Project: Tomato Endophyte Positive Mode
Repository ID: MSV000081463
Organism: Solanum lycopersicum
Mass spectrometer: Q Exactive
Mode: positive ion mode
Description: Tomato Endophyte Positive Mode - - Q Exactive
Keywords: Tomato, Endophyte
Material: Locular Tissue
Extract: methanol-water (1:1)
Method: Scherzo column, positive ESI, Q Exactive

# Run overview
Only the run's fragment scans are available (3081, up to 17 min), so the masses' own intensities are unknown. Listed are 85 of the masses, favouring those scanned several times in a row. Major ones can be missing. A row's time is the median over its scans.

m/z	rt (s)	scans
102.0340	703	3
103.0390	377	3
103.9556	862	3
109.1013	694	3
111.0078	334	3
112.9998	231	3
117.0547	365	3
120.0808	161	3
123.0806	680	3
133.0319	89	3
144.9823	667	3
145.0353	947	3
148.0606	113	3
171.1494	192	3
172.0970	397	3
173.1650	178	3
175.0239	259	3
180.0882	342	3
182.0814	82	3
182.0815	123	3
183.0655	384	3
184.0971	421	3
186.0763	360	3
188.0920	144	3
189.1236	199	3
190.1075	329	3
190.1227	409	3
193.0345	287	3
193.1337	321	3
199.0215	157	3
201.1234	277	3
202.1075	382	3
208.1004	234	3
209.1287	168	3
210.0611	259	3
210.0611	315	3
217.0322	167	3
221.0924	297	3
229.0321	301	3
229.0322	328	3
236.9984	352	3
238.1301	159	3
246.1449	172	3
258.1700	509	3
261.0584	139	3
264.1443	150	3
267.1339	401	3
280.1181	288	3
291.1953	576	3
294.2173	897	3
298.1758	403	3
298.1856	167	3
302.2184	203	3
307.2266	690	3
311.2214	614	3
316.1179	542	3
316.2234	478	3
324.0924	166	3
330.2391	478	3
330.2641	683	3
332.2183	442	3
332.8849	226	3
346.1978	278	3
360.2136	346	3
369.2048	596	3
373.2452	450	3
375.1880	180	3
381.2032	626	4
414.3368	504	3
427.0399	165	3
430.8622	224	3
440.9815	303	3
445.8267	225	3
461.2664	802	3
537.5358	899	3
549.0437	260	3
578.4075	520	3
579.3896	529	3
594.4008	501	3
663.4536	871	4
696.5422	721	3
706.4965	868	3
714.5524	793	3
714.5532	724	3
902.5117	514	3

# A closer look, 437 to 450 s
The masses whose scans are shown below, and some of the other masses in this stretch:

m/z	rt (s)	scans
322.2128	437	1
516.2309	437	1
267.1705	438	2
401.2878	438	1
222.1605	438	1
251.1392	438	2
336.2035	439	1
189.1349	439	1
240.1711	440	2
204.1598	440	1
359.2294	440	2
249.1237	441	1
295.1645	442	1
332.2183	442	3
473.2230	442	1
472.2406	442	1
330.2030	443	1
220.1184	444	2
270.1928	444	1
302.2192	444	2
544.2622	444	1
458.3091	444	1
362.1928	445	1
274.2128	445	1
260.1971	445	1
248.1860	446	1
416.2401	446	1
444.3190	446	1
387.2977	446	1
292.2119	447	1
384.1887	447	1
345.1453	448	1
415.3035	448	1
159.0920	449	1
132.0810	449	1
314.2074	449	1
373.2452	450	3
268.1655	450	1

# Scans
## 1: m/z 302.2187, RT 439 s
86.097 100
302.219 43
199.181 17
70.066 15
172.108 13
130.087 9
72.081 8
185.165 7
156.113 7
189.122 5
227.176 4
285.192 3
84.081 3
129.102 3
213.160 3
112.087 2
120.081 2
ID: Ranked ion formulas (unconfirmed): C13H28N5O3+, score 0.89. Top candidate: [M+H]+ of C13H27N5O3. If C13H28N5O3+: fragments: 227.176 C12H23N2O2+, 199.181 C11H23N2O+, 185.165 C10H21N2O+, 172.108 C7H14N3O2+, 156.113 C7H14N3O+, 130.087 C6H12NO2+, 86.097 C5H12N+, 72.081 C4H10N+, 70.066 C4H8N+.

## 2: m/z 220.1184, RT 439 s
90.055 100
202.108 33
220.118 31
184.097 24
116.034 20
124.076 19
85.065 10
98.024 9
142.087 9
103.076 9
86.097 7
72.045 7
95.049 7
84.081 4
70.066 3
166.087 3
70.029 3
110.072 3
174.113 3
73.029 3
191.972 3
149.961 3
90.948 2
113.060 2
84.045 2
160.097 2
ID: Level 2: pantothenic acid | C9H17NO5 | [M+H]+ | CC(C)(CO)C(O)C(=O)NCCC(=O)O Regioisomers cannot be ruled out by MS2. Class: Organooxygen compounds.
Fragment ions: 70.029 = C3H4NO+; 72.045 = C3H6NO+; 73.029 = C3H5O2+; 85.065 = C5H9O+; 86.097 = C5H12N+; 90.055 = C3H8NO2+; 95.049 = C6H7O+; 98.024 = C4H4NO2+; 103.076 = C5H11O2+ (*C(O)C(C)(C)CO); 113.060 = C6H9O2+; 116.034 = C4H6NO3+ (*C(=O)NCCC(=O)O); 124.076 = C7H10NO+; 142.087 = C7H12NO2+ loss of C2H6O3; 160.097 = C7H14NO3+ (*CNC(=O)C(O)C(C)(C)CO); 166.087 = C9H12NO2+ loss of 3 H2O; 174.113 = C8H16NO3+ loss of CH2O2; 184.097 = C9H14NO3+ loss of 2 H2O; 202.108 = C9H16NO4+ loss of H2O; 220.118 = precursor

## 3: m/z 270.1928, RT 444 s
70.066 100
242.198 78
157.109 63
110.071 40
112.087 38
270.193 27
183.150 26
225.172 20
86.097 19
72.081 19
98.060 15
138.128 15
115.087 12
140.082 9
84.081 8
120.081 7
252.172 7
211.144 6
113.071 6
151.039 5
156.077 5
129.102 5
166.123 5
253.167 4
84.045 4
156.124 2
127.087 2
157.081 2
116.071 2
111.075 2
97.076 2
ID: Tentatively cyclo(L-Leu-Arg), CC(C)CC1NC(=O)C(CCCNC(=N)N)NC1=O or a related isomer (C12H23N5O2, [M+H]+). (p = 0.53). Class: Carboxylic acids and derivatives.
Fragment ions: 70.066 = C4H8N+; 72.081 = C4H10N+; 84.045 = C4H6NO+; 84.081 = C5H10N+; 86.097 = C5H12N+; 98.060 = C5H8NO+; 110.071 = C5H8N3+; 112.087 = C5H10N3+; 113.071 = C5H9N2O+; 115.087 = C5H11N2O+; 120.081 = C8H10N+; 129.102 = C6H13N2O+; 138.128 = C9H16N+; 140.082 = C6H10N3O+; 156.077 = C6H10N3O2+; 157.109 = C6H13N4O+; 166.123 = C10H16NO+; 183.150 = C10H19N2O+ loss of C2H5N3O; 211.144 = C11H19N2O2+ loss of CH5N3; 225.172 = C11H21N4O+ loss of CH3NO; 242.198 = C11H24N5O+ loss of CO; 253.167 = C12H21N4O2+ loss of NH3; 270.193 = precursor

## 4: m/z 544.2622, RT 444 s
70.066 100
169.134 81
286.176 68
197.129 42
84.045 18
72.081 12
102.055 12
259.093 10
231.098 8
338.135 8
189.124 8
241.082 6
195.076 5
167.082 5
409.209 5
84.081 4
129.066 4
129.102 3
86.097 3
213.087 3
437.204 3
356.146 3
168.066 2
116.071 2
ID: Ion C23H38N5O10+, likely [M+H]+ of C23H37N5O10; structure open. (p = 1.00). Class: Polypeptides.
Ranked candidates for C23H37N5O10 [M+H]+: CC(NC(=O)C(NC(=O)C1CCCN1C(=O)C(CCC(=O)O)NC(=O)C(N)CCC(=O)O)C(C)C)C(=O)O (in silico) (0.12); other (0.88)
Fragment ions: 70.066 = C4H8N+; 72.081 = C4H10N+; 84.045 = C4H6NO+; 84.081 = C5H10N+; 102.055 = C4H8NO2+; 167.082 = C8H11N2O2+; 169.134 = C9H17N2O+; 189.124 = C8H17N2O3+; 195.076 = C9H11N2O3+; 197.129 = C10H17N2O2+; 231.098 = C9H15N2O5+; 241.082 = C10H13N2O5+; 259.093 = C10H15N2O6+; 286.176 = C13H24N3O4+; 338.135 = C15H20N3O6+

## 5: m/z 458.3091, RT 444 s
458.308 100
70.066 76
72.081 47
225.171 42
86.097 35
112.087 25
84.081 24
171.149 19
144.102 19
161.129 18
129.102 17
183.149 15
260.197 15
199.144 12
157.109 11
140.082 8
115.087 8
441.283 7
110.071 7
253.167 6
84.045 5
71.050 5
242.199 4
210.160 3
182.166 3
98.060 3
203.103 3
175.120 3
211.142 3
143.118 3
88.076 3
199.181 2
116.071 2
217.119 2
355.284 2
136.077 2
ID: Ion C20H40N7O5+, likely [M+H]+ of C20H39N7O5; structure open. (p = 0.94). Class: Polypeptides.
Fragment ions: 70.066 = C4H8N+; 71.050 = C4H7O+; 72.081 = C4H10N+; 84.045 = C4H6NO+; 84.081 = C5H10N+; 86.097 = C5H12N+; 98.060 = C5H8NO+; 110.071 = C5H8N3+; 112.087 = C5H10N3+; 115.087 = C5H11N2O+; 129.102 = C6H13N2O+; 140.082 = C6H10N3O+; 144.102 = C7H14NO2+; 157.109 = C6H13N4O+; 161.129 = C7H17N2O2+; 171.149 = C9H19N2O+; 175.120 = C6H15N4O2+; 182.166 = C10H20N3+; 183.149 = C10H19N2O+; 199.144 = C10H19N2O2+; 210.160 = C11H20N3O+; 225.171 = C11H21N4O+; 253.167 = C12H21N4O2+; 260.197 = C12H26N3O3+; 441.283 = C20H37N6O5+ loss of NH3; 458.308 = precursor

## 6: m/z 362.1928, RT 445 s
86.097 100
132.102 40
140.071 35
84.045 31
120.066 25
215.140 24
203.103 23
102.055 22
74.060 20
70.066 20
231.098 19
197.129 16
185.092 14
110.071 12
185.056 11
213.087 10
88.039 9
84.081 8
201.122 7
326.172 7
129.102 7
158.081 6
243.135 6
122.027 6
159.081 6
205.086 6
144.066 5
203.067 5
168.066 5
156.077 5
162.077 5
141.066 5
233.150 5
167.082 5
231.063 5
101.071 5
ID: Ion C15H28N3O7+, likely [M+H]+ of C15H27N3O7; structure open. (p = 0.91).
Fragment ions: 70.066 = C4H8N+; 74.060 = C3H8NO+; 84.045 = C4H6NO+; 84.081 = C5H10N+; 86.097 = C5H12N+; 88.039 = C3H6NO2+; 101.071 = C4H9N2O+; 102.055 = C4H8NO2+; 110.071 = C5H8N3+; 120.066 = C4H10NO3+; 129.102 = C6H13N2O+; 132.102 = C6H14NO2+; 140.071 = C7H10NO2+; 141.066 = C6H9N2O2+; 144.066 = C6H10NO3+; 156.077 = C6H10N3O2+; 158.081 = C7H12NO3+; 159.081 = C11H11O+; 162.077 = C6H12NO4+; 167.082 = C8H11N2O2+; 168.066 = C8H10NO3+; 185.056 = C7H9N2O4+; 185.092 = C8H13N2O3+; 197.129 = C10H17N2O2+; 203.067 = C7H11N2O5+; 203.103 = C8H15N2O4+; 205.086 = C12H13O3+; 213.087 = C9H13N2O4+; 215.140 = C10H19N2O3+; 231.098 = C9H15N2O5+; 233.150 = C10H21N2O4+; 243.135 = C11H19N2O4+; 326.172 = C15H24N3O5+ loss of 2 H2O

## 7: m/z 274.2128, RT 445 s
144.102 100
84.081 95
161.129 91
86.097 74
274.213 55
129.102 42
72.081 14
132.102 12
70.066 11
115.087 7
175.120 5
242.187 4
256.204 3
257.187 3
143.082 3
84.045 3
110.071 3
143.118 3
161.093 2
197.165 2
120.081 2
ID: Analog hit: isoleucyl-lysine | CCC(C)C(N)C(=O)NC(CCCCN)C(=O)O | [M+H]+ | delta +14.0157 | +CH2. Formula C13H27N3O3, [M+H]+. Probably one more CH2 (methylated form or homolog); the site is not known. The link is tentative.
Fragment ions: 70.066 = C4H8N+; 72.081 = C4H10N+; 84.045 = C4H6NO+; 84.081 = C5H10N+; 86.097 = C5H12N+; 115.087 = C5H11N2O+; 120.081 = C8H10N+; 129.102 = C6H13N2O+; 132.102 = C6H14NO2+; 143.082 = C6H11N2O2+; 143.118 = C7H15N2O+; 144.102 = C7H14NO2+; 161.129 = C7H17N2O2+; 242.187 = C12H24N3O2+ loss of CH4O; 257.187 = C13H25N2O3+ loss of NH3; 274.213 = precursor

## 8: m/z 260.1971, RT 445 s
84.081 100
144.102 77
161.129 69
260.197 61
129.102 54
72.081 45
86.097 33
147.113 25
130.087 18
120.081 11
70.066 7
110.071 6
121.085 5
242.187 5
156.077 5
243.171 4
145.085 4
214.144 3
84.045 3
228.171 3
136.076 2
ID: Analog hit: Lysylvaline | CC(C)C(NC(=O)C(N)CCCCN)C(=O)O | [M+H]+ | delta +14.0157 | +CH2. That gives C12H25N3O3 ([M+H]+). The link is tentative.
Fragment ions: 70.066 = C4H8N+; 72.081 = C4H10N+; 84.045 = C4H6NO+; 84.081 = C5H10N+; 86.097 = C5H12N+; 120.081 = C8H10N+; 129.102 = C6H13N2O+; 130.087 = C6H12NO2+; 144.102 = C7H14NO2+; 147.113 = C6H15N2O2+; 161.129 = C7H17N2O2+ loss of C5H9NO; 228.171 = C11H22N3O2+ loss of CH4O; 242.187 = C12H24N3O2+ loss of H2O; 243.171 = C12H23N2O3+ loss of NH3; 260.197 = precursor

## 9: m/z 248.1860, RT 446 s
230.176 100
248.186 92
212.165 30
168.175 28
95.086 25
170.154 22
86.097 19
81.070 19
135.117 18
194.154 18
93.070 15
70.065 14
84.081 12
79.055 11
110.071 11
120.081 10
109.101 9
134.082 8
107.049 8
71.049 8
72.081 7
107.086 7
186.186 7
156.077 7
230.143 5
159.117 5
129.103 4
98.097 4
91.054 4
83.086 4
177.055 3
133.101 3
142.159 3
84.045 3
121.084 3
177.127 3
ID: Ion C12H26NO4+, likely [M+H]+ of C12H25NO4; structure open. (p = 0.99).
Fragment ions: 70.065 = C4H8N+; 71.049 = C4H7O+; 72.081 = C4H10N+; 79.055 = C6H7+; 81.070 = C6H9+; 84.081 = C5H10N+; 86.097 = C5H12N+; 93.070 = C7H9+; 95.086 = C7H11+; 107.049 = C7H7O+; 107.086 = C8H11+; 109.101 = C8H13+; 120.081 = C8H10N+; 134.082 = C5H12NO3+; 135.117 = C10H15+; 159.117 = C12H15+; 168.175 = C11H22N+ loss of CH4O4; 170.154 = C10H20NO+ loss of C2H6O3; 186.186 = C11H24NO+ loss of CH2O3; 194.154 = C12H20NO+ loss of 3 H2O; 212.165 = C12H22NO2+ loss of 2 H2O; 230.176 = C12H24NO3+ loss of H2O; 248.186 = precursor

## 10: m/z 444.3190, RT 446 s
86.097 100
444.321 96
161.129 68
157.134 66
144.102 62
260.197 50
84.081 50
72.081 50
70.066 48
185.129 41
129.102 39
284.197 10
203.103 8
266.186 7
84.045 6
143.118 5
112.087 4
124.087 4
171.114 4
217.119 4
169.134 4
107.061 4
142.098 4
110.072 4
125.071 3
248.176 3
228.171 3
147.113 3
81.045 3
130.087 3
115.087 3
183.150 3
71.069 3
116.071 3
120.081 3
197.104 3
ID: Ion C21H42N5O5+, likely [M+H]+ of C21H41N5O5; structure open. (p = 0.93). Class: Polypeptides.
Fragment ions: 70.066 = C4H8N+; 72.081 = C4H10N+; 84.045 = C4H6NO+; 84.081 = C5H10N+; 86.097 = C5H12N+; 112.087 = C5H10N3+; 124.087 = C6H10N3+; 129.102 = C6H13N2O+; 143.118 = C7H15N2O+; 144.102 = C7H14NO2+; 157.134 = C8H17N2O+; 161.129 = C7H17N2O2+; 169.134 = C9H17N2O+; 171.114 = C8H15N2O2+; 185.129 = C9H17N2O2+; 203.103 = C8H15N2O4+; 217.119 = C9H17N2O4+; 260.197 = C12H26N3O3+; 266.186 = C14H24N3O2+; 284.197 = C14H26N3O3+; 444.321 = precursor

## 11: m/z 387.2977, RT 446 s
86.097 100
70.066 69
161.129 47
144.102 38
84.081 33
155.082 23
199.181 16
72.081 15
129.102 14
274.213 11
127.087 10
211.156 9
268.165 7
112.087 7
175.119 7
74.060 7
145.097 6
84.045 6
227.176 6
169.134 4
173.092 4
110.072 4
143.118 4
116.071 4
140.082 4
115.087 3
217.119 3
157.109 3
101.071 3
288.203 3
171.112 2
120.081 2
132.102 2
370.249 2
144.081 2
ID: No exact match. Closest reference: isoleucylisoleucyllysine, CCC(C)C(N)C(=O)NC(C(=O)NC(CCCCN)C(=O)O)C(C)CC ([M+H]+ 373.2809), shifted by +14.0157 (+CH2). Formula C19H38N4O4, [M+H]+. The scaffold is a hypothesis.
Fragment ions: 70.066 = C4H8N+; 72.081 = C4H10N+; 74.060 = C3H8NO+; 84.045 = C4H6NO+; 84.081 = C5H10N+; 86.097 = C5H12N+; 110.072 = C5H8N3+; 116.071 = C5H10NO2+; 120.081 = C8H10N+; 129.102 = C6H13N2O+; 132.102 = C6H14NO2+; 143.118 = C7H15N2O+; 144.102 = C7H14NO2+; 161.129 = C7H17N2O2+; 199.181 = C11H23N2O+; 227.176 = C12H23N2O2+; 274.213 = C13H28N3O3+

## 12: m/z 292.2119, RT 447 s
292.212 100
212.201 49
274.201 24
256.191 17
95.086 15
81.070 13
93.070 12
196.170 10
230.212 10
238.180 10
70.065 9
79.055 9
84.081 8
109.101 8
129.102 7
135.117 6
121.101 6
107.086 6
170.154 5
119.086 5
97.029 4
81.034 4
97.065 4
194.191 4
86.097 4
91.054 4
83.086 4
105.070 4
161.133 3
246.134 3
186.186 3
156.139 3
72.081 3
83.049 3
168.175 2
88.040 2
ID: Best ion formula, uncertain: C14H30NO5+. Another ion of the same compound would help confirm this. (p = 0.84).
Fragment ions: 70.065 = C4H8N+; 72.081 = C4H10N+; 79.055 = C6H7+; 81.034 = C5H5O+; 81.070 = C6H9+; 83.049 = C5H7O+; 83.086 = C6H11+; 84.081 = C5H10N+; 86.097 = C5H12N+; 88.040 = C3H6NO2+; 91.054 = C7H7+; 93.070 = C7H9+; 95.086 = C7H11+; 97.029 = C5H5O2+; 97.065 = C6H9O+; 105.070 = C8H9+; 107.086 = C8H11+; 109.101 = C8H13+; 119.086 = C9H11+; 121.101 = C9H13+; 135.117 = C10H15+; 156.139 = C9H18NO+; 161.133 = C12H17+; 168.175 = C11H22N+; 170.154 = C10H20NO+; 186.186 = C11H24NO+; 194.191 = C13H24N+; 196.170 = C12H22NO+; 212.201 = C13H26NO+ loss of CH4O4; 230.212 = C13H28NO2+ loss of CH2O3; 238.180 = C14H24NO2+ loss of 3 H2O; 256.191 = C14H26NO3+ loss of 2 H2O; 274.201 = C14H28NO4+ loss of H2O; 292.212 = precursor

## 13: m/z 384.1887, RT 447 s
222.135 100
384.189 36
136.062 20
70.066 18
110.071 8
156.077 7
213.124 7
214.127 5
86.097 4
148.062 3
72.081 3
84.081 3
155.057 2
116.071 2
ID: Ion C16H26N5O6+, likely [M+H]+ of C16H25N5O6; structure open. (p = 0.96).
Ranked candidates for C16H25N5O6 [M+H]+: Dihydrozeatin O-Glucoside, CC(CCNc1ncnc2[nH]cnc12)COC1OC(CO)C(O)C(O)C1O (0.22); Dihydrozeatin-9-glucoside, CC(CO)CCNc1ncnc2c1ncn2C1OC(CO)C(O)C(O)C1O (0.20); dihydrozeatin-7-N-glucose, CC(CO)CCNc1ncnc2ncn(C3OC(CO)C(O)C(O)C3O)c12 (0.19); other (0.39)
Fragment ions: 70.066 = C4H8N+; 86.097 = C5H12N+; 110.071 = C5H8N3+; 136.062 = C5H6N5+; 156.077 = C6H10N3O2+; 213.124 = C10H17N2O3+; 222.135 = C10H16N5O+; 384.189 = precursor

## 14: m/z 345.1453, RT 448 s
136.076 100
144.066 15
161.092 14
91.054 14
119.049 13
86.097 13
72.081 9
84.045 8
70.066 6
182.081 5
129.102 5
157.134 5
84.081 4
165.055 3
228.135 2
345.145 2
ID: [M+H]+ of C18H20N2O5. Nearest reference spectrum Tyr-Tyr, c1cc(O)ccc1CC(NC(=O)C(N)Cc1ccc(O)cc1)C(=O)O; the fit is partial, so an isomer is as likely. (Organic acids and derivatives > Carboxylic acids and derivatives).
Fragment ions: 91.054 = C7H7+; 119.049 = C8H7O+; 136.076 = C8H10NO+; 165.055 = C9H9O3+; 182.081 = C9H12NO3+; 345.145 = precursor

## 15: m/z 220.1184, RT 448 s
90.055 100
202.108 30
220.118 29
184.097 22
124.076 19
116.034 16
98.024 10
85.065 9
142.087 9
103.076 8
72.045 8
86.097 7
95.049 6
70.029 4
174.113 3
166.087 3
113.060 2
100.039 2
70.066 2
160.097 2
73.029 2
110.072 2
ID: [M+H]+ of pantothenic acid (C9H17NO5); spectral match. CC(C)(CO)C(O)C(=O)NCCC(=O)O. Class: Organooxygen compounds.
Fragment ions: 70.029 = C3H4NO+; 72.045 = C3H6NO+; 73.029 = C3H5O2+; 85.065 = C5H9O+; 86.097 = C5H12N+; 90.055 = C3H8NO2+; 95.049 = C6H7O+; 98.024 = C4H4NO2+; 100.039 = C4H6NO2+; 103.076 = C5H11O2+ (*C(O)C(C)(C)CO); 113.060 = C6H9O2+; 116.034 = C4H6NO3+ (*C(=O)NCCC(=O)O); 124.076 = C7H10NO+; 142.087 = C7H12NO2+ loss of C2H6O3; 160.097 = C7H14NO3+ (*CNC(=O)C(O)C(C)(C)CO); 166.087 = C9H12NO2+ loss of 3 H2O; 174.113 = C8H16NO3+ loss of CH2O2; 184.097 = C9H14NO3+ loss of 2 H2O; 202.108 = C9H16NO4+ loss of H2O; 220.118 = precursor

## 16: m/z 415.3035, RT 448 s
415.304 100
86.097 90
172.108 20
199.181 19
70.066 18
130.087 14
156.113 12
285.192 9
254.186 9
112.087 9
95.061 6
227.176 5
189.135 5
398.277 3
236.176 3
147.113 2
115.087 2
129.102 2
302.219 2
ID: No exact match. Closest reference: leucylleucylarginine, CC(C)CC(N)C(=O)NC(CC(C)C)C(=O)NC(CCCN=C(N)N)C(=O)O ([M+H]+ 401.2871), shifted by +14.0157 (+CH2). Ion C19H39N6O4+, neutral C19H38N6O4. The scaffold is a hypothesis.
Fragment ions: 70.066 = C4H8N+; 86.097 = C5H12N+; 112.087 = C5H10N3+; 115.087 = C5H11N2O+; 129.102 = C6H13N2O+; 130.087 = C6H12NO2+; 147.113 = C6H15N2O2+; 156.113 = C7H14N3O+; 172.108 = C7H14N3O2+; 189.135 = C7H17N4O2+; 199.181 = C11H23N2O+; 227.176 = C12H23N2O2+; 285.192 = C13H25N4O3+; 302.219 = C13H28N5O3+; 398.277 = C19H36N5O4+ loss of NH3; 415.304 = precursor

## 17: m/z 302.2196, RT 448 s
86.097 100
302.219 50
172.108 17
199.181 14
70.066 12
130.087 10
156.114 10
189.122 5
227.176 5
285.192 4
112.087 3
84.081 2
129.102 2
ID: C13H28N5O3+ fits the precursor's mass; [M+H]+ of C13H27N5O3. Structure not assigned.
Fragment ions: 70.066 = C4H8N+; 86.097 = C5H12N+; 130.087 = C6H12NO2+; 156.114 = C7H14N3O+; 172.108 = C7H14N3O2+; 199.181 = C11H23N2O+; 227.176 = C12H23N2O2+ loss of CH5N3O; 302.219 = precursor

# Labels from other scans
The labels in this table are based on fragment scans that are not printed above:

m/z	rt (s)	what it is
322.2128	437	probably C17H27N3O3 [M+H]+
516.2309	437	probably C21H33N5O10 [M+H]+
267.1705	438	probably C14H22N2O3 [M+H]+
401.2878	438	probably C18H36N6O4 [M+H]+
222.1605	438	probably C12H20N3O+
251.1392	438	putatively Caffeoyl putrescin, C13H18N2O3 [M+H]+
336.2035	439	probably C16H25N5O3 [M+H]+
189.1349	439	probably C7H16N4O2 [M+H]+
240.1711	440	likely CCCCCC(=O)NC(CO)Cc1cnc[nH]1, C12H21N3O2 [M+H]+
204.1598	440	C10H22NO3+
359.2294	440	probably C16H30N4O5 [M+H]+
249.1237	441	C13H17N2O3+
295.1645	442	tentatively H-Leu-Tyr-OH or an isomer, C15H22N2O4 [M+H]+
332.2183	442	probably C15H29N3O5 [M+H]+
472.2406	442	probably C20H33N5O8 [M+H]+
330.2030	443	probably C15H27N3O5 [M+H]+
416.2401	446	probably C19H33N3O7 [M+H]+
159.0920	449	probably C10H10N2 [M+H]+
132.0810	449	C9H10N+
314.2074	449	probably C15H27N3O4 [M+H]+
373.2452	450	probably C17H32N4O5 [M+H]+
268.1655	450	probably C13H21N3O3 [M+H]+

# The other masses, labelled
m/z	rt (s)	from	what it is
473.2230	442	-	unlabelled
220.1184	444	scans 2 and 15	putatively pantothenic acid, C9H17NO5 [M+H]+
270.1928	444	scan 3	tentatively cyclo(L-Leu-Arg) or an isomer, C12H23N5O2 [M+H]+
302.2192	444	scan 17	probably C13H27N5O3 [M+H]+
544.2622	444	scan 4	probably C23H37N5O10 [M+H]+
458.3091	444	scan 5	probably C20H39N7O5 [M+H]+
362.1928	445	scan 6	probably C15H27N3O7 [M+H]+
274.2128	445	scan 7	probably C13H27N3O3 [M+H]+
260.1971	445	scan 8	probably C12H25N3O3 [M+H]+
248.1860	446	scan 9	probably C12H25NO4 [M+H]+
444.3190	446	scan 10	probably C21H41N5O5 [M+H]+
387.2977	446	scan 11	probably C19H38N4O4 [M+H]+
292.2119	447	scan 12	tentatively C14H30NO5+
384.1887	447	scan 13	probably C16H25N5O6 [M+H]+
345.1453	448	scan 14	tentatively Tyr-Tyr or an isomer, C18H20N2O5 [M+H]+
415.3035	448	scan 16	probably C19H38N6O4 [M+H]+